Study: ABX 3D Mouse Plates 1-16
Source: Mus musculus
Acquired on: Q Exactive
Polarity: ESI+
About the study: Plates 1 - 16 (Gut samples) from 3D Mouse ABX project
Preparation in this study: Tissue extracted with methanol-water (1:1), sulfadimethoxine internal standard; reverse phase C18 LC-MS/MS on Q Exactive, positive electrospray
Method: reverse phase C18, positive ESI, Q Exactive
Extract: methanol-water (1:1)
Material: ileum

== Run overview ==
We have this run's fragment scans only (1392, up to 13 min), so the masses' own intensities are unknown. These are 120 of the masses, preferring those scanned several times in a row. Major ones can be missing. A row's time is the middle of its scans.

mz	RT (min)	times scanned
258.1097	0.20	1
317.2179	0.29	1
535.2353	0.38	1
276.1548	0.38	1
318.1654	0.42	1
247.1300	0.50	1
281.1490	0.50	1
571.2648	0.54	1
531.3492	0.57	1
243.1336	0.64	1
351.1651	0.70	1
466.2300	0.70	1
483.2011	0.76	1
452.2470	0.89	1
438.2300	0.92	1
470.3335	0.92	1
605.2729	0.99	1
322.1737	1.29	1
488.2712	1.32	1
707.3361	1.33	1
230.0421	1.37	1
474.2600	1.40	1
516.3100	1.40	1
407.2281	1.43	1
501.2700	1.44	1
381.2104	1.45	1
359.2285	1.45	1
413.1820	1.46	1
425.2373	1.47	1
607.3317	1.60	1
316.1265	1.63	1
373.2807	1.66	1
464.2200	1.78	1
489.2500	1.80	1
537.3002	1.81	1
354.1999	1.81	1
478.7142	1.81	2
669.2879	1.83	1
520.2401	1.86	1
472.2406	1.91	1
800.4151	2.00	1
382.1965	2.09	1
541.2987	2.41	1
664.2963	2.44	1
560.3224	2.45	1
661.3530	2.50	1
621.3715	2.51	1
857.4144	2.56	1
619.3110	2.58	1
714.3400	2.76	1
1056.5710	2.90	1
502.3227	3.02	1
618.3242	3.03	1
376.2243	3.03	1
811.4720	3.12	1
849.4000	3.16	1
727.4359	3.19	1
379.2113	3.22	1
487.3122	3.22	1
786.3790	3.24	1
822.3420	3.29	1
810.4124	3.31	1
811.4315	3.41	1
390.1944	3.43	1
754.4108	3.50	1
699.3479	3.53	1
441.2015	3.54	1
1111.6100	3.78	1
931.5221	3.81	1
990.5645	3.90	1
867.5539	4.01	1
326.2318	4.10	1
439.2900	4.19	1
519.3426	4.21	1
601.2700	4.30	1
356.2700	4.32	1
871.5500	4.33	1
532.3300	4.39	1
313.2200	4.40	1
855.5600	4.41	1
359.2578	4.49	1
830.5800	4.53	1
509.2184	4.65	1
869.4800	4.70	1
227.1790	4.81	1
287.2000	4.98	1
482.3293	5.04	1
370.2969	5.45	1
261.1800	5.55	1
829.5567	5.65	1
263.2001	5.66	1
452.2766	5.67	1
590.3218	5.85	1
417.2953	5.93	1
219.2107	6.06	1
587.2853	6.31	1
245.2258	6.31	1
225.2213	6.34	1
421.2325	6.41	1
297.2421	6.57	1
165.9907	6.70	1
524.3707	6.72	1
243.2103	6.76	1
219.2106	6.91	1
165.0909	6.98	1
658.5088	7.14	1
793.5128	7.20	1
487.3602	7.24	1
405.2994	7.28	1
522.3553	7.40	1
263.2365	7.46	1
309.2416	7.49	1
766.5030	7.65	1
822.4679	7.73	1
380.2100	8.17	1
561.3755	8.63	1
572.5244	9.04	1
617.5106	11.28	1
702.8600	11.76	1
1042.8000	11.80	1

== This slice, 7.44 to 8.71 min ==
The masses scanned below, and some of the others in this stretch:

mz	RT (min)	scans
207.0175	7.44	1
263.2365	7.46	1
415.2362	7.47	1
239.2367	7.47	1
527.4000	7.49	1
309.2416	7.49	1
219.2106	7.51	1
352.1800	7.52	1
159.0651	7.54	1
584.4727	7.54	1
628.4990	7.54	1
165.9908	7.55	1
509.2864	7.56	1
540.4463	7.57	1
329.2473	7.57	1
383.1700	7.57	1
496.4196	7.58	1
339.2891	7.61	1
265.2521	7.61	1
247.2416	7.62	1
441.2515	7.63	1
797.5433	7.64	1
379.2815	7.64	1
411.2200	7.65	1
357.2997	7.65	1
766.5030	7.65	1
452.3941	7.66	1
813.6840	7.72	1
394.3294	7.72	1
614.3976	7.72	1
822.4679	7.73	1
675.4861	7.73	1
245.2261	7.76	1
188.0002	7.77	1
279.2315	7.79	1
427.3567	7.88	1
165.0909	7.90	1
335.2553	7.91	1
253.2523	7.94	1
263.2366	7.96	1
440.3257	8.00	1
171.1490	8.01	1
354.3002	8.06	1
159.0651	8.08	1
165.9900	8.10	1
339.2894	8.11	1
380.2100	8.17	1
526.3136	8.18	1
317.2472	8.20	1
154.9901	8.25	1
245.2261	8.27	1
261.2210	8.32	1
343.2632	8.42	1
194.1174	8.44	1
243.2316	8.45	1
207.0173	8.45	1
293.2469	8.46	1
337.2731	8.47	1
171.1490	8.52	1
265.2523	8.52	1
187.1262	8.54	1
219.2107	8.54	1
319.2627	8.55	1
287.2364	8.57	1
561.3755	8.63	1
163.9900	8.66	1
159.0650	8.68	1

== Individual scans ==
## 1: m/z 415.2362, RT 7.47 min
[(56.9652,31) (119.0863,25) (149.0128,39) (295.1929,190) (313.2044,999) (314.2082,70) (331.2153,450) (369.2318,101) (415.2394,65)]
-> Tentative formulas, best first: C19H35N4O4S+, score 0.25. Precursor loses CH2O2 to 369.2318.

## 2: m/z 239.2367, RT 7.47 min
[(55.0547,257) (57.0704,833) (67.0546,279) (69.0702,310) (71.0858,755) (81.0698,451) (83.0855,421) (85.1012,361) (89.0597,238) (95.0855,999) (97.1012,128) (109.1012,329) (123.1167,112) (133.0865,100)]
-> The ion is C16H31O+. (p = 1.00). Likely class: Fatty Acyls.
Assigned peaks: m/z 123.1167 C9H15+; m/z 109.1012 C8H13+; m/z 97.1012 C7H13+; m/z 95.0855 C7H11+; m/z 85.1012 C6H13+; m/z 83.0855 C6H11+; m/z 81.0698 C6H9+; m/z 71.0858 C5H11+; m/z 69.0702 C5H9+; m/z 67.0546 C5H7+; m/z 57.0704 C4H9+; m/z 55.0547 C4H7+

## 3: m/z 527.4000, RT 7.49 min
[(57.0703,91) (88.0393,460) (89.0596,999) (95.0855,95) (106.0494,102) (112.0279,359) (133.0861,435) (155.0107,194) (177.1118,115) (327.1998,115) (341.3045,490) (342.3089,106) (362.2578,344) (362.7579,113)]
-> Low-mass fragments fit 133.0861 C6H13O3+, 106.0494 C3H8NO3+, 95.0855 C7H11+, 89.0596 C4H9O2+, 88.0393 C3H6NO2+, 57.0703 C4H9+.

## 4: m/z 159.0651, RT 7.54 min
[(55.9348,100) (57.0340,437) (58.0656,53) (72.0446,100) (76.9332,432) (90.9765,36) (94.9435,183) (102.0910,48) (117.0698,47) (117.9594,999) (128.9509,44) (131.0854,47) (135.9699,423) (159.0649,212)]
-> C7H11O4+; most likely C7H10O4 as [M+H]+. No structure assigned.

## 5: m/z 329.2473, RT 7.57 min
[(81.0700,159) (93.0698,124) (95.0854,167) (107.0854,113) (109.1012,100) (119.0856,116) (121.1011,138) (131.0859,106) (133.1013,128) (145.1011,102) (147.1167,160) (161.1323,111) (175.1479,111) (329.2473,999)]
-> The ion is C22H33O2+. (p = 1.00). Likely class: Fatty Acyls.
Assigned peaks: m/z 329.2473 C22H33O2+ precursor; m/z 175.1479 C13H19+; m/z 161.1323 C12H17+; m/z 147.1167 C11H15+; m/z 145.1011 C11H13+; m/z 133.1013 C10H13+; m/z 131.0859 C10H11+; m/z 121.1011 C9H13+; m/z 119.0856 C9H11+; m/z 109.1012 C8H13+; m/z 107.0854 C8H11+; m/z 95.0854 C7H11+; m/z 93.0698 C7H9+; m/z 81.0700 C6H9+

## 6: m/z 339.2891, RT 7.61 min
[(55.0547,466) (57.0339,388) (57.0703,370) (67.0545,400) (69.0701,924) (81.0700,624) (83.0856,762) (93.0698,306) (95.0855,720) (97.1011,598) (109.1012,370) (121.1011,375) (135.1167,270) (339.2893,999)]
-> The ion is C21H39O3+. (p = 1.00). Likely class: Glycerolipids.
Assigned peaks: m/z 339.2893 C21H39O3+ precursor; m/z 135.1167 C10H15+; m/z 121.1011 C9H13+; m/z 109.1012 C8H13+; m/z 97.1011 C7H13+; m/z 95.0855 C7H11+; m/z 93.0698 C7H9+; m/z 83.0856 C6H11+; m/z 81.0700 C6H9+; m/z 69.0701 C5H9+; m/z 67.0545 C5H7+; m/z 57.0703 C4H9+; m/z 57.0339 C3H5O+; m/z 55.0547 C4H7+

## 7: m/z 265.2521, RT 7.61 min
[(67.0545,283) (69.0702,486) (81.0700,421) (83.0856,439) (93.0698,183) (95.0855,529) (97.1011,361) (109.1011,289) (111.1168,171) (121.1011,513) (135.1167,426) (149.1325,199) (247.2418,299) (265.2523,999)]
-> The ion is C18H33O+. (p = 1.00). Likely class: Fatty Acyls.
Assigned peaks: m/z 265.2523 C18H33O+ precursor; m/z 247.2418 C18H31+ loss of H2O; m/z 149.1325 C11H17+; m/z 135.1167 C10H15+; m/z 121.1011 C9H13+; m/z 111.1168 C8H15+; m/z 109.1011 C8H13+; m/z 97.1011 C7H13+; m/z 95.0855 C7H11+; m/z 93.0698 C7H9+; m/z 83.0856 C6H11+; m/z 81.0700 C6H9+; m/z 69.0702 C5H9+; m/z 67.0545 C5H7+

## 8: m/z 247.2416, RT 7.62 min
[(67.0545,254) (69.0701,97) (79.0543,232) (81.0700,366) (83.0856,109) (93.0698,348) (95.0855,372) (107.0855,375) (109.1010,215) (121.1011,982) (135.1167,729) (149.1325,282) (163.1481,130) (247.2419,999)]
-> The ion is C18H31+. (p = 1.00).
Assigned peaks: m/z 247.2419 C18H31+ precursor; m/z 163.1481 C12H19+ loss of C6H12; m/z 149.1325 C11H17+ loss of C7H14; m/z 135.1167 C10H15+; m/z 121.1011 C9H13+; m/z 109.1010 C8H13+; m/z 107.0855 C8H11+; m/z 95.0855 C7H11+; m/z 93.0698 C7H9+; m/z 83.0856 C6H11+; m/z 81.0700 C6H9+; m/z 79.0543 C6H7+; m/z 69.0701 C5H9+; m/z 67.0545 C5H7+

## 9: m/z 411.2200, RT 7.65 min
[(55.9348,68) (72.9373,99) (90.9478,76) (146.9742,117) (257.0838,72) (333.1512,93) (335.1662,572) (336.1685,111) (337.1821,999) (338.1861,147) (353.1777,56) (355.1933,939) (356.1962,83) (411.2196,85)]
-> Tentative formulas, best first: C22H35O5S+, score 0.21.

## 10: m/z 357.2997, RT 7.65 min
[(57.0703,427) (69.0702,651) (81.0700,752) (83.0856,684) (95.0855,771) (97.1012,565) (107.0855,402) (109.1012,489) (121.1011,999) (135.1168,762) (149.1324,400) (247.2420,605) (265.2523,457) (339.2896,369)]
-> Tentatively the lipid MG 18:1 (C21H40O4, [M+H]+). (p = 0.51).
Assigned peaks: m/z 339.2896 C21H39O3+ loss of H2O; m/z 265.2523 C18H33O+ loss of C3H8O3; m/z 247.2420 C18H31+; m/z 149.1324 C11H17+; m/z 135.1168 C10H15+; m/z 121.1011 C9H13+; m/z 109.1012 C8H13+; m/z 107.0855 C8H11+; m/z 97.1012 C7H13+; m/z 95.0855 C7H11+; m/z 83.0856 C6H11+; m/z 81.0700 C6H9+; m/z 69.0702 C5H9+; m/z 57.0703 C4H9+

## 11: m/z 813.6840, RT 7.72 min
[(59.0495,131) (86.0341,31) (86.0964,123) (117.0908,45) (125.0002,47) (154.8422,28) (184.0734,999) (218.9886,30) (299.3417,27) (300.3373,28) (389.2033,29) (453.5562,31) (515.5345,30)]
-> sphingomyelin; SM 42:2;O2; C47H93N2O6P; [M+H]+. Sum composition; the individual chains are not resolved.
Assigned peaks: m/z 184.0734 C5H15NO4P+; m/z 125.0002 C2H6O4P+; m/z 117.0908 C6H13O2+; m/z 86.0964 C5H12N+; m/z 59.0495 C3H7O+

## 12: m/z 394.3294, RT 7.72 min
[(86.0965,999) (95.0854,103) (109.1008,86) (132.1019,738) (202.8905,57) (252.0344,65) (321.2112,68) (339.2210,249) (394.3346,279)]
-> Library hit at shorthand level: FA 18:2 amide of leucine | C24H43NO3 | [M+H]+. Double-bond position and branching are not determined.
Assigned peaks: m/z 394.3346 C24H44NO3+ precursor; m/z 132.1019 C6H14NO2+; m/z 109.1008 C8H13+; m/z 95.0854 C7H11+; m/z 86.0965 C5H12N+

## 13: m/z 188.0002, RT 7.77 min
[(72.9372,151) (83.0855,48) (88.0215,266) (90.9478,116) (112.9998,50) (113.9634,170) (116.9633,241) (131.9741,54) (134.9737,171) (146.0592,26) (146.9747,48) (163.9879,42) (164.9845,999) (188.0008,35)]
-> Reads as inorganic or metal-containing ion. (p = 0.80)

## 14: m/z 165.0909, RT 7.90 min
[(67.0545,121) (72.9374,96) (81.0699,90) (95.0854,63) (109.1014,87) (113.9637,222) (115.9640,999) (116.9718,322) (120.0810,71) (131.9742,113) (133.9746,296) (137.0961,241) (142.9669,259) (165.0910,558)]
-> Ion formula probably C10H13O2+. Some main peaks are unassigned, so the spectrum may be mixed.

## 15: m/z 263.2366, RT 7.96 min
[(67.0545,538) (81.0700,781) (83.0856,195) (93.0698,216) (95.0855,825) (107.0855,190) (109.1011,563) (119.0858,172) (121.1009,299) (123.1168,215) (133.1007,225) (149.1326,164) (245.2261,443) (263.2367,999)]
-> The ion is C18H31O+. (p = 1.00). Likely class: Fatty Acyls.
Assigned peaks: m/z 263.2367 C18H31O+ precursor; m/z 245.2261 C18H29+ loss of H2O; m/z 149.1326 C11H17+; m/z 133.1007 C10H13+; m/z 123.1168 C9H15+; m/z 121.1009 C9H13+; m/z 119.0858 C9H11+; m/z 109.1011 C8H13+; m/z 107.0855 C8H11+; m/z 95.0855 C7H11+; m/z 93.0698 C7H9+; m/z 83.0856 C6H11+; m/z 81.0700 C6H9+; m/z 67.0545 C5H7+

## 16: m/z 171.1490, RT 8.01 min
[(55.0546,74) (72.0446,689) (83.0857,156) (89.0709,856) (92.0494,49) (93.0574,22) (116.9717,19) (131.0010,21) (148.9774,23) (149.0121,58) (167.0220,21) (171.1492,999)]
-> C9H19N2O+; most likely C9H18N2O as [M+H]+. No structure assigned. (p = 0.89).
Assigned peaks: m/z 171.1492 C9H19N2O+ precursor; m/z 92.0494 C6H6N+; m/z 89.0709 C3H9N2O+ loss of C6H10; m/z 83.0857 C6H11+ loss of C3H8N2O; m/z 72.0446 C3H6NO+ loss of C6H13N; m/z 55.0546 C4H7+
Ranked candidates for C9H18N2O [M+H]+: 3-Cyclohexyl-1,1-dimethylurea, CN(C)C(=O)NC1CCCCC1: 0.28; something else: 0.72

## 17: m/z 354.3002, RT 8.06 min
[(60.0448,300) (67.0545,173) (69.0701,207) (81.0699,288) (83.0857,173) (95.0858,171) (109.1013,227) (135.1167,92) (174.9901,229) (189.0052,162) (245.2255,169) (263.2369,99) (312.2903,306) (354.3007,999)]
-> The ion is C21H40NO3+. (p = 0.95). Likely class: Fatty Acyls. A better scan would help confirm this.
Assigned peaks: m/z 354.3007 C21H40NO3+ precursor; m/z 312.2903 C19H38NO2+ loss of C2H2O; m/z 263.2369 C18H31O+ loss of C3H9NO2; m/z 245.2255 C18H29+; m/z 135.1167 C10H15+; m/z 109.1013 C8H13+; m/z 95.0858 C7H11+; m/z 83.0857 C6H11+; m/z 81.0699 C6H9+; m/z 69.0701 C5H9+; m/z 67.0545 C5H7+; m/z 60.0448 C2H6NO+
Ranked candidates: methyl 10-acetamido-9-hydroxyoctadecanoate, CCCCCCCCC(NC(C)=O)C(O)CCCCCCCC(=O)OC as [M+H-H2O]+: 0.14; CCCCCCCCC1N=C(C)OC1CCCCCCCC(=O)OC as [M+H]+: 0.06; methyl 8-[(2S,3R)-1-acetyl-3-octylaziridin-2-yl]octanoate, CCCCCCCCC1C(CCCCCCCC(=O)OC)N1C(C)=O as [M+H]+: 0.06; CCCCCCCCC1OC(C)=NC1CCCCCCCC(=O)OC as [M+H]+: 0.05; something else: 0.69

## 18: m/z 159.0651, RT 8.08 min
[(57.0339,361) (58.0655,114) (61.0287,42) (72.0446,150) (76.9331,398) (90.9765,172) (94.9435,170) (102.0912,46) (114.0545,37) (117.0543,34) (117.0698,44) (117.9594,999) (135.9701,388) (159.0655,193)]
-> Ion formula probably C7H11O4+. A better scan would help confirm this.

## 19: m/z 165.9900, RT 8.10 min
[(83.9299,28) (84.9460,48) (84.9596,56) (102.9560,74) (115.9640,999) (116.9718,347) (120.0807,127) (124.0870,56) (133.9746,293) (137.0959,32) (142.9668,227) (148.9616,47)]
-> Reads as inorganic or metal-containing ion. (p = 0.80)

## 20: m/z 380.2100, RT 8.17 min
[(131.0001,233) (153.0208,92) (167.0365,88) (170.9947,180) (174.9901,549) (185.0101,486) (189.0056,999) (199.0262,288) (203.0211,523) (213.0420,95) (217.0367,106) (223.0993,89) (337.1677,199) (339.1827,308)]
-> Reads as metal adduct ion. (p = 0.57)

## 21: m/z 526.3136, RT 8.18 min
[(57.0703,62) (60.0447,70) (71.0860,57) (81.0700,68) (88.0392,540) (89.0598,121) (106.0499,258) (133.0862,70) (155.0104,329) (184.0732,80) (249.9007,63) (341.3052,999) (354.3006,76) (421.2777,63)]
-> Tentatively the lipid LPS 18:0 (C24H48NO9P, [M+H]+). (p = 0.90).
Assigned peaks: m/z 354.3006 C21H40NO3+; m/z 341.3052 C21H41O3+; m/z 184.0732 C5H15NO4P+; m/z 155.0104 C3H8O5P+; m/z 133.0862 C6H13O3+; m/z 106.0499 C3H8NO3+; m/z 89.0598 C4H9O2+; m/z 88.0392 C3H6NO2+; m/z 81.0700 C6H9+; m/z 71.0860 C5H11+; m/z 60.0447 C2H6NO+; m/z 57.0703 C4H9+

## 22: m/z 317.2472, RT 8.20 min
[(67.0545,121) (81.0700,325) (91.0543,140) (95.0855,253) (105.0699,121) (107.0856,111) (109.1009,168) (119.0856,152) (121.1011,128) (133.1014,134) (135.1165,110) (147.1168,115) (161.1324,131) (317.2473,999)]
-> Tentatively the lipid FA 20:5 methyl ester (C21H32O2, [M+H]+). (p = 0.55).
Assigned peaks: m/z 317.2473 C21H33O2+ precursor; m/z 161.1324 C12H17+; m/z 147.1168 C11H15+; m/z 135.1165 C10H15+; m/z 133.1014 C10H13+; m/z 121.1011 C9H13+; m/z 119.0856 C9H11+; m/z 109.1009 C8H13+; m/z 107.0856 C8H11+; m/z 105.0699 C8H9+; m/z 95.0855 C7H11+; m/z 91.0543 C7H7+; m/z 81.0700 C6H9+; m/z 67.0545 C5H7+

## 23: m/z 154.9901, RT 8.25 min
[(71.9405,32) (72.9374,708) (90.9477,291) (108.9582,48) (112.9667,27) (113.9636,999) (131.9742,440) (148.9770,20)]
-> Reads as inorganic or metal-containing ion. (p = 0.80)

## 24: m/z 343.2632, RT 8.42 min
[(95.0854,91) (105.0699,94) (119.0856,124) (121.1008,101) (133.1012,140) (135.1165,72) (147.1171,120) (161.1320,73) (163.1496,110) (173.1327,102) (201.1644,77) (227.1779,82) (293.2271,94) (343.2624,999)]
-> Tentatively the lipid FA 22:5;O methyl ester (C23H36O3, [M+H-H2O]+). (p = 0.57).
Assigned peaks: m/z 343.2624 C23H35O2+ precursor; m/z 293.2271 C22H29+; m/z 201.1644 C15H21+; m/z 173.1327 C13H17+; m/z 161.1320 C12H17+; m/z 147.1171 C11H15+; m/z 135.1165 C10H15+; m/z 133.1012 C10H13+; m/z 121.1008 C9H13+; m/z 119.0856 C9H11+; m/z 105.0699 C8H9+; m/z 95.0854 C7H11+

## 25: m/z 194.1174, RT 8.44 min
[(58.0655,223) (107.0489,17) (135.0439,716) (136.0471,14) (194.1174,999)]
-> Tentatively (4-carboxyphenyl)methyl-trimethylazanium, C[N+](C)(C)Cc1ccc(C(=O)O)cc1 (C11H16NO2, [M]+). (p = 0.58).
Assigned peaks: m/z 194.1174 C11H16NO2+ precursor; m/z 135.0439 C8H7O2+ loss of C3H9N; m/z 58.0655 C3H8N+
Ranked candidates for C11H16NO2 [M]+: (4-carboxyphenyl)methyl-trimethylazanium, C[N+](C)(C)Cc1ccc(C(=O)O)cc1: 0.58; (3-carboxyphenyl)methyl-trimethylazanium, C[N+](C)(C)Cc1cccc(C(=O)O)c1: 0.06; something else: 0.36

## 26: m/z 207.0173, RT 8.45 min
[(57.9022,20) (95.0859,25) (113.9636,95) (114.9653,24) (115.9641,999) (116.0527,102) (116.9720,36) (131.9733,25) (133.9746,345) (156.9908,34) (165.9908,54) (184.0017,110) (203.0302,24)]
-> Reads as inorganic or metal-containing ion. (p = 0.80)

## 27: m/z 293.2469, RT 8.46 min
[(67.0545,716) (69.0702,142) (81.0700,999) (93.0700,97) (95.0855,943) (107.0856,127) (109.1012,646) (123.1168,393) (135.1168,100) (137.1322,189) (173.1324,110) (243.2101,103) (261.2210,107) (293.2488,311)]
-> Tentatively the lipid FA 18:3 methyl ester (C19H32O2, [M+H]+). (p = 0.59).
Assigned peaks: m/z 293.2488 C19H33O2+ precursor; m/z 261.2210 C18H29O+ loss of CH4O; m/z 243.2101 C18H27+; m/z 137.1322 C10H17+; m/z 135.1168 C10H15+; m/z 123.1168 C9H15+; m/z 109.1012 C8H13+; m/z 107.0856 C8H11+; m/z 95.0855 C7H11+; m/z 93.0700 C7H9+; m/z 81.0700 C6H9+; m/z 69.0702 C5H9+; m/z 67.0545 C5H7+

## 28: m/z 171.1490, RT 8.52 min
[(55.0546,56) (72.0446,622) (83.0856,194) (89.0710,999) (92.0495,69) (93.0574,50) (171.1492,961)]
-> C9H19N2O+; most likely C9H18N2O as [M+H]+. No structure assigned. (p = 0.90).
Assigned peaks: m/z 171.1492 C9H19N2O+ precursor; m/z 92.0495 C6H6N+; m/z 89.0710 C3H9N2O+ loss of C6H10; m/z 83.0856 C6H11+ loss of C3H8N2O; m/z 72.0446 C3H6NO+ loss of C6H13N; m/z 55.0546 C4H7+
Ranked candidates for C9H18N2O [M+H]+: 3-Cyclohexyl-1,1-dimethylurea, CN(C)C(=O)NC1CCCCC1: 0.28; something else: 0.72

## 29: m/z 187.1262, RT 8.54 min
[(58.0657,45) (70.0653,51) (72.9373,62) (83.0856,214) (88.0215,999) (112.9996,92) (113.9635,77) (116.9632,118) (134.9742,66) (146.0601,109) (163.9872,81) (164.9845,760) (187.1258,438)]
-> Tentatively 3-cyclohexyl-1,1-dimethylthiourea, CN(C)C(=S)NC1CCCCC1 (C9H18N2S, [M+H]+). (p = 0.53).
Assigned peaks: m/z 187.1258 C9H19N2S+ precursor; m/z 88.0215 C3H6NS+ loss of C6H13N; m/z 83.0856 C6H11+; m/z 70.0653 C4H8N+; m/z 58.0657 C3H8N+
Ranked candidates for C9H18N2S [M+H]+: 3-cyclohexyl-1,1-dimethylthiourea, CN(C)C(=S)NC1CCCCC1: 0.53; something else: 0.47

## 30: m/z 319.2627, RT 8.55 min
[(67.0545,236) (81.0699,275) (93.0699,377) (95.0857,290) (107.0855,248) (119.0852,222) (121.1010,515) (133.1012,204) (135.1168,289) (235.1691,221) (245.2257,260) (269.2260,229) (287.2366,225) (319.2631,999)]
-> Tentatively the lipid FA 20:3;O methyl ester (C21H36O3, [M+H-H2O]+). (p = 0.74).
Assigned peaks: m/z 319.2631 C21H35O2+ precursor; m/z 287.2366 C20H31O+ loss of CH4O; m/z 269.2260 C20H29+; m/z 245.2257 C18H29+ loss of C3H6O2; m/z 235.1691 C15H23O2+ loss of C6H12; m/z 135.1168 C10H15+; m/z 133.1012 C10H13+; m/z 121.1010 C9H13+; m/z 119.0852 C9H11+; m/z 107.0855 C8H11+; m/z 95.0857 C7H11+; m/z 93.0699 C7H9+; m/z 81.0699 C6H9+; m/z 67.0545 C5H7+

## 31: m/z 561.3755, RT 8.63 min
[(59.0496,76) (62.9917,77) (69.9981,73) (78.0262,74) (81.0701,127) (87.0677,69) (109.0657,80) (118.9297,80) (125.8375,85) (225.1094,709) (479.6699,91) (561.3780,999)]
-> Ion formula probably C31H54NaO7+. (p = 0.50).
Assigned peaks: m/z 561.3780 C31H54NaO7+ precursor; m/z 225.1094 C10H18NaO4+; m/z 109.0657 C7H9O+; m/z 81.0701 C6H9+; m/z 59.0496 C3H7O+

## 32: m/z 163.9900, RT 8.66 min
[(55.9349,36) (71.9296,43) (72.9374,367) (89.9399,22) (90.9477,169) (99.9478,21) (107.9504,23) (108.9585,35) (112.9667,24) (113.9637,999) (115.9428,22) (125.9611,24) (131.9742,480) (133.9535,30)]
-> Reads as inorganic or metal-containing ion. (p = 0.80)

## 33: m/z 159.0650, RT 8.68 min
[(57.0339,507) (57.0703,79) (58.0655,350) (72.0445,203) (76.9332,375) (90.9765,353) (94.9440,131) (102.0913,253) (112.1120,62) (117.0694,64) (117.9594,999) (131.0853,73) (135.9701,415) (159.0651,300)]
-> Ion formula probably C7H11O4+. This spectrum alone may not be enough to confirm it.

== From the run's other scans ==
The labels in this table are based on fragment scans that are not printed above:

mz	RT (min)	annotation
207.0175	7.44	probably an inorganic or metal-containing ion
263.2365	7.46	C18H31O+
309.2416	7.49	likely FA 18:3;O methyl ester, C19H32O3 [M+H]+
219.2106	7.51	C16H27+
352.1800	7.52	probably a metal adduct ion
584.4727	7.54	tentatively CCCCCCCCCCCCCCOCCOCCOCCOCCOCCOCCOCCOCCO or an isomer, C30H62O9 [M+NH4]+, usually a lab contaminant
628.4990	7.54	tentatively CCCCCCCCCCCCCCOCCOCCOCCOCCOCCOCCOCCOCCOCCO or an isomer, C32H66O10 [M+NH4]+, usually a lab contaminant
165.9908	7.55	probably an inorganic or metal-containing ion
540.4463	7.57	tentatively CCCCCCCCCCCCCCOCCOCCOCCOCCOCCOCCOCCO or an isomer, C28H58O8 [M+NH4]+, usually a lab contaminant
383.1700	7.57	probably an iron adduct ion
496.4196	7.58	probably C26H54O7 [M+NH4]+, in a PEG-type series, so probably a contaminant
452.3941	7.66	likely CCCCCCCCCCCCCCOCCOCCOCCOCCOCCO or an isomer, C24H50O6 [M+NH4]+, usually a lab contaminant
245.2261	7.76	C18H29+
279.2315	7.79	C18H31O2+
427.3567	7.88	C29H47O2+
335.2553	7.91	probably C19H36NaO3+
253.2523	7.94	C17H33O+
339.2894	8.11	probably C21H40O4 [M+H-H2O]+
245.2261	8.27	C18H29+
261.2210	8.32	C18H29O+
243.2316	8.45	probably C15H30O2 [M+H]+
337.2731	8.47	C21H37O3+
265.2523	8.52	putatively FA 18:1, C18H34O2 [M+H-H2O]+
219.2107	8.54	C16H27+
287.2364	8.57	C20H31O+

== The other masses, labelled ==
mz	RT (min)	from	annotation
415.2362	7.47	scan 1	no label
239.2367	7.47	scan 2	C16H31O+
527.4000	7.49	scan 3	no label
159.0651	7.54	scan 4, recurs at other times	probably C7H10O4 [M+H]+ (perhaps background, or a peak's tail)
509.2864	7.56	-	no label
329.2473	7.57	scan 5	C22H33O2+
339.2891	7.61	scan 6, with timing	probably [M+H-H2O]+ of the molecule that gives 357.2997 (tentatively MG 18:1)
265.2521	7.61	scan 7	C18H33O+
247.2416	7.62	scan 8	C18H31+
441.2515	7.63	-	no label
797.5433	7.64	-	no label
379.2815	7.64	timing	probably [M+Na]+ of the molecule that gives 357.2997 (tentatively MG 18:1)
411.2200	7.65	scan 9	no label
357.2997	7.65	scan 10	tentatively MG 18:1, C21H40O4 [M+H]+
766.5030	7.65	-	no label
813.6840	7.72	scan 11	SM 42:2;O2, C47H93N2O6P [M+H]+
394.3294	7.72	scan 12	putatively FA 18:2 amide of leucine, C24H43NO3 [M+H]+
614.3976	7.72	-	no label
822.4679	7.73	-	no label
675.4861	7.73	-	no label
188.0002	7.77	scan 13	probably an inorganic or metal-containing ion
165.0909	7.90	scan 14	tentatively C10H13O2+ (the spectrum may be mixed)
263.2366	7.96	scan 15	C18H31O+
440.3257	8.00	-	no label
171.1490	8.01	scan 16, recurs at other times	probably C9H18N2O [M+H]+ (perhaps background, or a peak's tail)
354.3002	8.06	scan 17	probably C21H40NO3+
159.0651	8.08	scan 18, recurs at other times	tentatively C7H11O4+ (perhaps background, or a peak's tail)
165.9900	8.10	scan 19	probably an inorganic or metal-containing ion
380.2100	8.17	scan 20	probably a metal adduct ion
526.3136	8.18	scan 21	tentatively LPS 18:0, C24H48NO9P [M+H]+
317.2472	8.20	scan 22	tentatively FA 20:5 methyl ester, C21H32O2 [M+H]+
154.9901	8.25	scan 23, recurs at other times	probably an inorganic or metal-containing ion (perhaps background, or a peak's tail)
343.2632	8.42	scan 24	tentatively FA 22:5;O methyl ester, C23H36O3 [M+H-H2O]+
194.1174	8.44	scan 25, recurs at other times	tentatively (4-carboxyphenyl)methyl-trimethylazanium, C11H16NO2 [M]+, usually a lab contaminant (perhaps background, or a peak's tail)
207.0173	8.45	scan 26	probably an inorganic or metal-containing ion
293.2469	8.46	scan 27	tentatively FA 18:3 methyl ester, C19H32O2 [M+H]+
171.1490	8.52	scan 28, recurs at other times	probably C9H18N2O [M+H]+ (perhaps background, or a peak's tail)
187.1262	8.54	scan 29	tentatively 3-cyclohexyl-1,1-dimethylthiourea, C9H18N2S [M+H]+
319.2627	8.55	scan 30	tentatively FA 20:3;O methyl ester, C21H36O3 [M+H-H2O]+
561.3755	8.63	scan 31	tentatively C31H54NaO7+
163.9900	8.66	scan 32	probably an inorganic or metal-containing ion
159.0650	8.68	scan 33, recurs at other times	tentatively C7H11O4+ (perhaps background, or a peak's tail)

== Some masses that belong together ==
- At 7.65 min, 3 masses probably come from one molecule, tentatively MG 18:1 (C21H40O4): 357.2997 [M+H]+, 379.2815 [M+Na]+ and 339.2891 [M+H-H2O]+.